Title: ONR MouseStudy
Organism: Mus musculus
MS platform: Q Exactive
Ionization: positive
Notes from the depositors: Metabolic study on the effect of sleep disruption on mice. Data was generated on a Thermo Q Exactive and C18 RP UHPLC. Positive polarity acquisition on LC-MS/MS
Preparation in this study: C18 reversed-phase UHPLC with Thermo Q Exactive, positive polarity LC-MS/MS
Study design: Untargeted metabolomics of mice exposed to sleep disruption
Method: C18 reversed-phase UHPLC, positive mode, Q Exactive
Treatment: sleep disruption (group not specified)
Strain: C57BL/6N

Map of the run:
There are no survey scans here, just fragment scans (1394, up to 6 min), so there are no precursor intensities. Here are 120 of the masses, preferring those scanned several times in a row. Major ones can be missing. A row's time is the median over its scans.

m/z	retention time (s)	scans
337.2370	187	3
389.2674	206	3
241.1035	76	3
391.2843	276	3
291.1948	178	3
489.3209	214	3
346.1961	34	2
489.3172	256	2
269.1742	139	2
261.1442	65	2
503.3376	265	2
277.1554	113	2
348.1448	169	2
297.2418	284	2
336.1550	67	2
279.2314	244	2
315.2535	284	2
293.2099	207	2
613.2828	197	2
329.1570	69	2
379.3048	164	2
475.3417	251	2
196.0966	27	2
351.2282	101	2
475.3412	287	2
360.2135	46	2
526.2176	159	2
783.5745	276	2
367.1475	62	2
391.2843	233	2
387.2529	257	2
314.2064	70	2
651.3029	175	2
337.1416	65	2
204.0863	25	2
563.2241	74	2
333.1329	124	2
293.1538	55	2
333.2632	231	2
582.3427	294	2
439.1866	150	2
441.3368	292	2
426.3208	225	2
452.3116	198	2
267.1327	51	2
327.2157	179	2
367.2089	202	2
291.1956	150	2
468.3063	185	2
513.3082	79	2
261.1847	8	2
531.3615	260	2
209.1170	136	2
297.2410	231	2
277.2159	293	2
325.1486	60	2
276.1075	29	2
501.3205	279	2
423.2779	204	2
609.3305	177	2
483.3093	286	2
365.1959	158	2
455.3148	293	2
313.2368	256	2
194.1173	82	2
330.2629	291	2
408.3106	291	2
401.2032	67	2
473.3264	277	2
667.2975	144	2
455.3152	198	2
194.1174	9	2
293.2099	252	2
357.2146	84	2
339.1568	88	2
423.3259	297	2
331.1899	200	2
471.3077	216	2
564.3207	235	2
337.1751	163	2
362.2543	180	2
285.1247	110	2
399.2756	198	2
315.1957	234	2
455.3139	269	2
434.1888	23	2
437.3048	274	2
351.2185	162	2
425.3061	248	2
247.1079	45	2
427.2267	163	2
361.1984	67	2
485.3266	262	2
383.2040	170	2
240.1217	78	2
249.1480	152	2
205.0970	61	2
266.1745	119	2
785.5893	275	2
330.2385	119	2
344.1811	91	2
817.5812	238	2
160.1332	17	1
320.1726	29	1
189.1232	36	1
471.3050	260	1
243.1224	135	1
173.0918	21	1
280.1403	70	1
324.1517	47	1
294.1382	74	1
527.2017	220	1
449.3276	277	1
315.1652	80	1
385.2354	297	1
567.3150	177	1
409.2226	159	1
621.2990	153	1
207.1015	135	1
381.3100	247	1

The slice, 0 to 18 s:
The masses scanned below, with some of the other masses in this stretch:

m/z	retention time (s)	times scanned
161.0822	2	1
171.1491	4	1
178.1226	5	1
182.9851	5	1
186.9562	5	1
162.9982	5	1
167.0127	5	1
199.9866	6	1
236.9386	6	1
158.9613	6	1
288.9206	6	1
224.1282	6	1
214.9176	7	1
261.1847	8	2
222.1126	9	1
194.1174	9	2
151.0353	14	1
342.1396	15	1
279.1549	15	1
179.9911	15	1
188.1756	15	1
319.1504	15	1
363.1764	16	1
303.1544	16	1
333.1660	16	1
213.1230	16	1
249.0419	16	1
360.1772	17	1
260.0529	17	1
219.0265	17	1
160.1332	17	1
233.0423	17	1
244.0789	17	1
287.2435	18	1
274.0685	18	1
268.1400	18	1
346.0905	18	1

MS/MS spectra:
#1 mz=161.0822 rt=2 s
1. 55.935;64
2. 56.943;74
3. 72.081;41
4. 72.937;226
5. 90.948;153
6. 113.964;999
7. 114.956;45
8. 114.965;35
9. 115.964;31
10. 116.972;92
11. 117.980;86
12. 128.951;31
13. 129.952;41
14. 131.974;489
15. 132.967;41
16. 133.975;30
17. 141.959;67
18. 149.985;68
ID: Likely inorganic or metal-containing ion.

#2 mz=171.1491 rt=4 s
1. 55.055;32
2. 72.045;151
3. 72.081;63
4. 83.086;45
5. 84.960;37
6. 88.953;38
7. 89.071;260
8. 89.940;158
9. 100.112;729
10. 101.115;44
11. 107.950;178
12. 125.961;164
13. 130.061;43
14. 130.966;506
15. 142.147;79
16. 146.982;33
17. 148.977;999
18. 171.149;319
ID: C9H19N2O+; most likely C9H18N2O as [M+H]+. No structure assigned. Much of the strong signal is not assigned to this ion.

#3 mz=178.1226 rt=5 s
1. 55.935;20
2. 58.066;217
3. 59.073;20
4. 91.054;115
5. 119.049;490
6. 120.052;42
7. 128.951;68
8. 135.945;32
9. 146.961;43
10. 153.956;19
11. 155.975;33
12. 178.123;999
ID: Tentatively trimethyl(phenacyl)azanium, C[N+](C)(C)CC(=O)c1ccccc1 or a related isomer (C11H16NO, [M]+).
Assigned peaks: 58.066 = C3H8N+; 91.054 = C7H7+; 119.049 = C8H7O+; 178.123 = C11H16NO+ precursor
Possible structures for C11H16NO [M]+ (probability): trimethyl(phenacyl)azanium, C[N+](C)(C)CC(=O)c1ccccc1 0.44; something else 0.56

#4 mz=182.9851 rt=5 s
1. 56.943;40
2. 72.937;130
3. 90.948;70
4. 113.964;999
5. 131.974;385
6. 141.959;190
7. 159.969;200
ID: Likely inorganic or metal-containing ion.

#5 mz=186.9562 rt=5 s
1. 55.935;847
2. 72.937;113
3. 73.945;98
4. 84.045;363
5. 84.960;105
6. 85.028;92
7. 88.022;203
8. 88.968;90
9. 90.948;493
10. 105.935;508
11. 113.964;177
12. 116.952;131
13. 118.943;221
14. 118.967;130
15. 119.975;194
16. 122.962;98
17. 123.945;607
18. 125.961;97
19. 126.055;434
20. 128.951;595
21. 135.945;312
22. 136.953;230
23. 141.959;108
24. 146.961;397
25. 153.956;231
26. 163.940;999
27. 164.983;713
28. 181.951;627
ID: Likely inorganic or metal-containing ion.

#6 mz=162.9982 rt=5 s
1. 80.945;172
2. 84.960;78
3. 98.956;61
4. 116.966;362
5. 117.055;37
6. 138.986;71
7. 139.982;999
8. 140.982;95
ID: Likely inorganic or metal-containing ion.

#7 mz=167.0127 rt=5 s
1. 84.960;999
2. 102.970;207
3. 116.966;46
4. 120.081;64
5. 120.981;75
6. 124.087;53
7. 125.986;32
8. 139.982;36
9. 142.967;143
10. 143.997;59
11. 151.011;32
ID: Likely calcium adduct ion: CaC5H7N2O2+.

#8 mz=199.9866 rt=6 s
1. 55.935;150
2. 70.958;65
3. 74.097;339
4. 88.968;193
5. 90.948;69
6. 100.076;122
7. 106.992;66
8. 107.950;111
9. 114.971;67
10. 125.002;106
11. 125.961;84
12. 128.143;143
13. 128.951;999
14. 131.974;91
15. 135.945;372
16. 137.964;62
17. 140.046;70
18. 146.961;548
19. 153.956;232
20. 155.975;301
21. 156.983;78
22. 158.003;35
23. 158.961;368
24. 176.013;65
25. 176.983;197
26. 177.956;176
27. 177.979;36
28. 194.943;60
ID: Likely inorganic or metal-containing ion.

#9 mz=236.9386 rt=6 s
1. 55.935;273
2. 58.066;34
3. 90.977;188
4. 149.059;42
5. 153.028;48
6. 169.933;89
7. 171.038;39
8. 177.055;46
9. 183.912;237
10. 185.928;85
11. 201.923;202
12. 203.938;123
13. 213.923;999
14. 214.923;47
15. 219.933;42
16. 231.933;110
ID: Likely inorganic or metal-containing ion.

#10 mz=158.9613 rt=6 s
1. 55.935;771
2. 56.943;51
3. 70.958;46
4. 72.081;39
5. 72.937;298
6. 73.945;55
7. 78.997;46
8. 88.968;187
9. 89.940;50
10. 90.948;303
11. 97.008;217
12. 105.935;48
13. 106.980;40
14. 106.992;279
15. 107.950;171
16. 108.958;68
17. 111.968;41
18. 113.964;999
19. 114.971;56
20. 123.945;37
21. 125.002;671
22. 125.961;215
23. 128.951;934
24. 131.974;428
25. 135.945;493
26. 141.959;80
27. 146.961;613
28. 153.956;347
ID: Likely salt cluster ion.

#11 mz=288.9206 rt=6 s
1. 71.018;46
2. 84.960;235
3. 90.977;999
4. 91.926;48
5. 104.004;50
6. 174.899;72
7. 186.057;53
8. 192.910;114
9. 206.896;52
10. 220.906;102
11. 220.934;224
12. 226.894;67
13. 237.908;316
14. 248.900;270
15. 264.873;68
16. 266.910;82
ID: Likely inorganic or metal-containing ion.

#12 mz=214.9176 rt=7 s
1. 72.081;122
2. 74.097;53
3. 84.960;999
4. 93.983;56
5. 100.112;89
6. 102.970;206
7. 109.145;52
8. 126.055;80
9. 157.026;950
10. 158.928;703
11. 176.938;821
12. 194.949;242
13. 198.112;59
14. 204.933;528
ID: Likely inorganic or metal-containing ion.

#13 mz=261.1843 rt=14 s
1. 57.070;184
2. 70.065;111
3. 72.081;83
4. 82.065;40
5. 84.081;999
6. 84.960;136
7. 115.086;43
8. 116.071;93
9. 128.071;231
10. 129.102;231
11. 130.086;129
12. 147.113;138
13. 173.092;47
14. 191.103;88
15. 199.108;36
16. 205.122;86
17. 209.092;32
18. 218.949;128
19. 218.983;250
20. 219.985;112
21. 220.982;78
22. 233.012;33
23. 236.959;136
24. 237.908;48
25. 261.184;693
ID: Small ions: 84.081 C5H10N+, 72.081 C4H10N+, 70.065 C4H8N+, 57.070 C4H9+. No confident formula. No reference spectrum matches.

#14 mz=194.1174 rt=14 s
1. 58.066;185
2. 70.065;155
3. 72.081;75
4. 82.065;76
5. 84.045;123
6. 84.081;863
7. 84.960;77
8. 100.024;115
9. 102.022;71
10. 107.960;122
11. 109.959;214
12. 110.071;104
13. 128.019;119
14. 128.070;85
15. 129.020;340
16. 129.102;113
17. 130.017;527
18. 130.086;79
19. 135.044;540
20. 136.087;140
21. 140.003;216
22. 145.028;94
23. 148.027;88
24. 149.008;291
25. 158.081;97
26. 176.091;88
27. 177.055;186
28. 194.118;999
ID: C11H16NO2+; most likely C11H15NO2 as [M+H]+. No structure assigned.

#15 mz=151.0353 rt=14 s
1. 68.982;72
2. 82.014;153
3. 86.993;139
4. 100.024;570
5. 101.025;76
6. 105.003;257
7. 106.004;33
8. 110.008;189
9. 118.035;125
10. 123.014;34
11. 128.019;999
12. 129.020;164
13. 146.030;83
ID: Likely magnesium adduct ion: MgC5H7N2O2+.

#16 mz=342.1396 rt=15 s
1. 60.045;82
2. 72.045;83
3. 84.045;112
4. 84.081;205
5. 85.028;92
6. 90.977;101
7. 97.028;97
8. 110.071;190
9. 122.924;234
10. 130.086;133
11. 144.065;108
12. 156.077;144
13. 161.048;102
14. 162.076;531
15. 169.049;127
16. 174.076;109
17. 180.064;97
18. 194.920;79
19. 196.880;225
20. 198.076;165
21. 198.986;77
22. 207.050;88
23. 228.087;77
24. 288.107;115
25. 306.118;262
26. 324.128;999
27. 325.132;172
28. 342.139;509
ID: C12H24NO10+; most likely C12H23NO10 as [M+H]+. No structure assigned.
Assigned peaks: 60.045 = C2H6NO+; 72.045 = C3H6NO+; 84.045 = C4H6NO+; 84.081 = C5H10N+; 85.028 = C4H5O2+; 97.028 = C5H5O2+; 130.086 = C6H12NO2+; 144.065 = C6H10NO3+; 161.048 = C9H7NO2+•; 162.076 = C6H12NO4+; 169.049 = C8H9O4+; 174.076 = C7H12NO4+; 198.076 = C9H12NO4+; 207.050 = C7H11O7+; 228.087 = C10H14NO5+; 288.107 = C12H18NO7+; 306.118 = C12H20NO8+; 324.128 = C12H22NO9+; 342.139 = C12H24NO10+ precursor

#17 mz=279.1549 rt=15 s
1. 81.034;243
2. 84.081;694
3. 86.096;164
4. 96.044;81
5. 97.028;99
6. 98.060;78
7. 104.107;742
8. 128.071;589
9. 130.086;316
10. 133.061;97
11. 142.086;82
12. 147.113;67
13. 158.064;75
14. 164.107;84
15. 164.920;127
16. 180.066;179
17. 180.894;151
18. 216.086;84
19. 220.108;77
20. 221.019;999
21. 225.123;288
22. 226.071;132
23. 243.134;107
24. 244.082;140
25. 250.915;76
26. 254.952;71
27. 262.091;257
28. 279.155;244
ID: C11H23N2O6+; most likely C11H22N2O6 as [M+H]+. No structure assigned. Class: Carboxylic acids and derivatives. This scan alone may not settle the call.
Assigned peaks: 81.034 = C5H5O+; 84.081 = C5H10N+; 86.096 = C5H12N+; 96.044 = C5H6NO+; 97.028 = C5H5O2+; 98.060 = C5H8NO+; 104.107 = C5H14NO+; 128.071 = C6H10NO2+; 130.086 = C6H12NO2+; 133.061 = C4H9N2O3+; 142.086 = C7H12NO2+; 147.113 = C6H15N2O2+; 164.107 = C10H14NO+; 180.066 = C9H10NO3+; 216.086 = C9H14NO5+; 225.123 = C11H17N2O3+; 243.134 = C11H19N2O4+; 279.155 = C11H23N2O6+ precursor
Possible structures for C11H22N2O6 [M+H]+ (probability): NC(CCCCNCC(=O)C(O)C(O)CO)C(=O)O 0.35; NC(CCCCNCC1(O)OCC(O)C1O)C(=O)O 0.15; something else 0.50

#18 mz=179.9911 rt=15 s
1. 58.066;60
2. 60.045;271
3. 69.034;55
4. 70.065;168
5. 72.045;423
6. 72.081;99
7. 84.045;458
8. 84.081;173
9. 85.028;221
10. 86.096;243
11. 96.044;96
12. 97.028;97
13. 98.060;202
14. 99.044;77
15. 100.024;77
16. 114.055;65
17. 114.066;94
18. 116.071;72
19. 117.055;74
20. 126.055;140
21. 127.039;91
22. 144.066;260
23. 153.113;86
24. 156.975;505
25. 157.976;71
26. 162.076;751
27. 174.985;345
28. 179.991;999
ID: Tentative composition C5H3NNaO5+. Possibly formed in the source. Much of the strong signal is not assigned to this ion.

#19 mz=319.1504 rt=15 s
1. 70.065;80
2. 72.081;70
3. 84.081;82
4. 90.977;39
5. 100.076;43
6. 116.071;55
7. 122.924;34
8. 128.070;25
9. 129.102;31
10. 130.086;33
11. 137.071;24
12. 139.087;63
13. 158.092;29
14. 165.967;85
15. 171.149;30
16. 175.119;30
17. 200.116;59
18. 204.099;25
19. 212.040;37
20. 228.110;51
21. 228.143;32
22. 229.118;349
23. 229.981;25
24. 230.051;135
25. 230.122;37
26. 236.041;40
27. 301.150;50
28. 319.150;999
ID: Tentative composition C13H23N2O7+. This scan alone may not settle the call.
Assigned peaks: 70.065 = C4H8N+; 72.081 = C4H10N+; 84.081 = C5H10N+; 100.076 = C5H10NO+; 116.071 = C5H10NO2+; 128.070 = C6H10NO2+; 129.102 = C6H13N2O+; 130.086 = C6H12NO2+; 137.071 = C7H9N2O+; 139.087 = C7H11N2O+; 171.149 = C9H19N2O+; 228.110 = C10H16N2O4+•; 229.118 = C10H17N2O4+; 319.150 = C13H23N2O7+ precursor

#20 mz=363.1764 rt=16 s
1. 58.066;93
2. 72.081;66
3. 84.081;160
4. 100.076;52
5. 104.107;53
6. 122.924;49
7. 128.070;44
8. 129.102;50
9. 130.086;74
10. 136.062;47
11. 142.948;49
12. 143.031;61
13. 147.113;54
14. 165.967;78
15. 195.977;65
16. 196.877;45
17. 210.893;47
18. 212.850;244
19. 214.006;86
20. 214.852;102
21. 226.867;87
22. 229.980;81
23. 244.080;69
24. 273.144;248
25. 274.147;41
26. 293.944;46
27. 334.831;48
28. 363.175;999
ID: Small ions: 147.113 C6H15N2O2+, 129.102 C6H13N2O+, 104.107 C5H14NO+, 84.081 C5H10N+, 72.081 C4H10N+, 58.066 C3H8N+. No confident formula. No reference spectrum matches.

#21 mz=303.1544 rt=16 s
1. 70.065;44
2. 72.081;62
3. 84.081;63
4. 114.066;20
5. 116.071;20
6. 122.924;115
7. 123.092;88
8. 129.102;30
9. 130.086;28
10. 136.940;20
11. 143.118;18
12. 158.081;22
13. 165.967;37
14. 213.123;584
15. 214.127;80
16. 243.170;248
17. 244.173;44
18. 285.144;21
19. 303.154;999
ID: Tentative composition C13H23N2O6+. This scan alone may not settle the call.
Assigned peaks: 70.065 = C4H8N+; 72.081 = C4H10N+; 84.081 = C5H10N+; 123.092 = C7H11N2+; 129.102 = C6H13N2O+; 130.086 = C6H12NO2+; 213.123 = C10H17N2O3+; 303.154 = C13H23N2O6+ precursor

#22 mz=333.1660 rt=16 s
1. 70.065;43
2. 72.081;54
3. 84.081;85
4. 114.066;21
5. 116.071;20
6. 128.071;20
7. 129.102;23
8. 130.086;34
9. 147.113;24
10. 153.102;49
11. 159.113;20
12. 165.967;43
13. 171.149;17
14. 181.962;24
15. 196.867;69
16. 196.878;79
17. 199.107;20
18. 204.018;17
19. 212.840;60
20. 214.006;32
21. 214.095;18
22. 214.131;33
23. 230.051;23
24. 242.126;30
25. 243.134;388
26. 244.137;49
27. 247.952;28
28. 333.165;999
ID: Precursor loses C6H12O6 to 153.102. Small ions: 159.113 C7H15N2O2+, 147.113 C6H15N2O2+, 130.086 C6H12NO2+, 128.071 C6H10NO2+, 116.071 C5H10NO2+, 114.066 C4H8N3O+, 84.081 C5H10N+, 72.081 C4H10N+, 70.065 C4H8N+. Ranked ion formulas (unconfirmed): C14H25N2O7+, score 0.18. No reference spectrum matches.

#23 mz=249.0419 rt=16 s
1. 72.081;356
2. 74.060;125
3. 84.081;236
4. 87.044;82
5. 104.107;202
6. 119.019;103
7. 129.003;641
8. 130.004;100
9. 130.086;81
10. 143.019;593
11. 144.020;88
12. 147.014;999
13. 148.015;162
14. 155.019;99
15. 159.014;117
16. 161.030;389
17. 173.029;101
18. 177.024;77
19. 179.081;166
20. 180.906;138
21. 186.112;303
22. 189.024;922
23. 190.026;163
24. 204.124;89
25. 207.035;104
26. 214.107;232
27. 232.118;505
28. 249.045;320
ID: Small ions: 87.044 C4H7O2+. No confident formula. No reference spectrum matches.

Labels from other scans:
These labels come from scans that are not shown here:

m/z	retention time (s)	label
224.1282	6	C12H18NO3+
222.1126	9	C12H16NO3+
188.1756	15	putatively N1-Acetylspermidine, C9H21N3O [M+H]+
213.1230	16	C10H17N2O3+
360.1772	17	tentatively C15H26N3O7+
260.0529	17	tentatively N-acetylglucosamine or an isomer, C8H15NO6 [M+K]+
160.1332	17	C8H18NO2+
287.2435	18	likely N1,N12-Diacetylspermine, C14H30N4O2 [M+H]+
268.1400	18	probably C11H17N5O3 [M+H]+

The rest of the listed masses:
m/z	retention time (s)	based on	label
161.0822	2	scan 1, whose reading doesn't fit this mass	no label
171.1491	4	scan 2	probably C9H18N2O [M+H]+ (the spectrum may be mixed)
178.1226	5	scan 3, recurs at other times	tentatively trimethyl(phenacyl)azanium or an isomer, C11H16NO [M]+ (perhaps background, or a peak's tail)
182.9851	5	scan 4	probably an inorganic or metal-containing ion
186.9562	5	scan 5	probably an inorganic or metal-containing ion
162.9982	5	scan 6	probably an inorganic or metal-containing ion
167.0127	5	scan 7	probably a calcium adduct ion
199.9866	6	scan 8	probably an inorganic or metal-containing ion
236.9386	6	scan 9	probably an inorganic or metal-containing ion
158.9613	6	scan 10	probably a salt cluster ion
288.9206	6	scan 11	probably an inorganic or metal-containing ion
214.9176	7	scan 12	probably an inorganic or metal-containing ion
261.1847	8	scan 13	no label
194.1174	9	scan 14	probably C11H15NO2 [M+H]+
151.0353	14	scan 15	probably a magnesium adduct ion
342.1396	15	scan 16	probably C12H23NO10 [M+H]+
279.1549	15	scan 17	probably C11H22N2O6 [M+H]+
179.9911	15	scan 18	tentatively C5H3NNaO5+ (the spectrum may be mixed)
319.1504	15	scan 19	tentatively C13H23N2O7+
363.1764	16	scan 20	no label
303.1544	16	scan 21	tentatively C13H23N2O6+
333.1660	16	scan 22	no label
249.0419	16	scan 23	no label
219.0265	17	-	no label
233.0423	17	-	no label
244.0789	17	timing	probably [M+Na]+ of the molecule that gives 260.0529 (tentatively N-acetylglucosamine or an isomer)
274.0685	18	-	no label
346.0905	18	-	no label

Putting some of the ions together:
- At 17 s, 2 masses probably come from one molecule, tentatively N-acetylglucosamine or an isomer (C8H15NO6): 260.0529 [M+K]+ and 244.0789 [M+Na]+.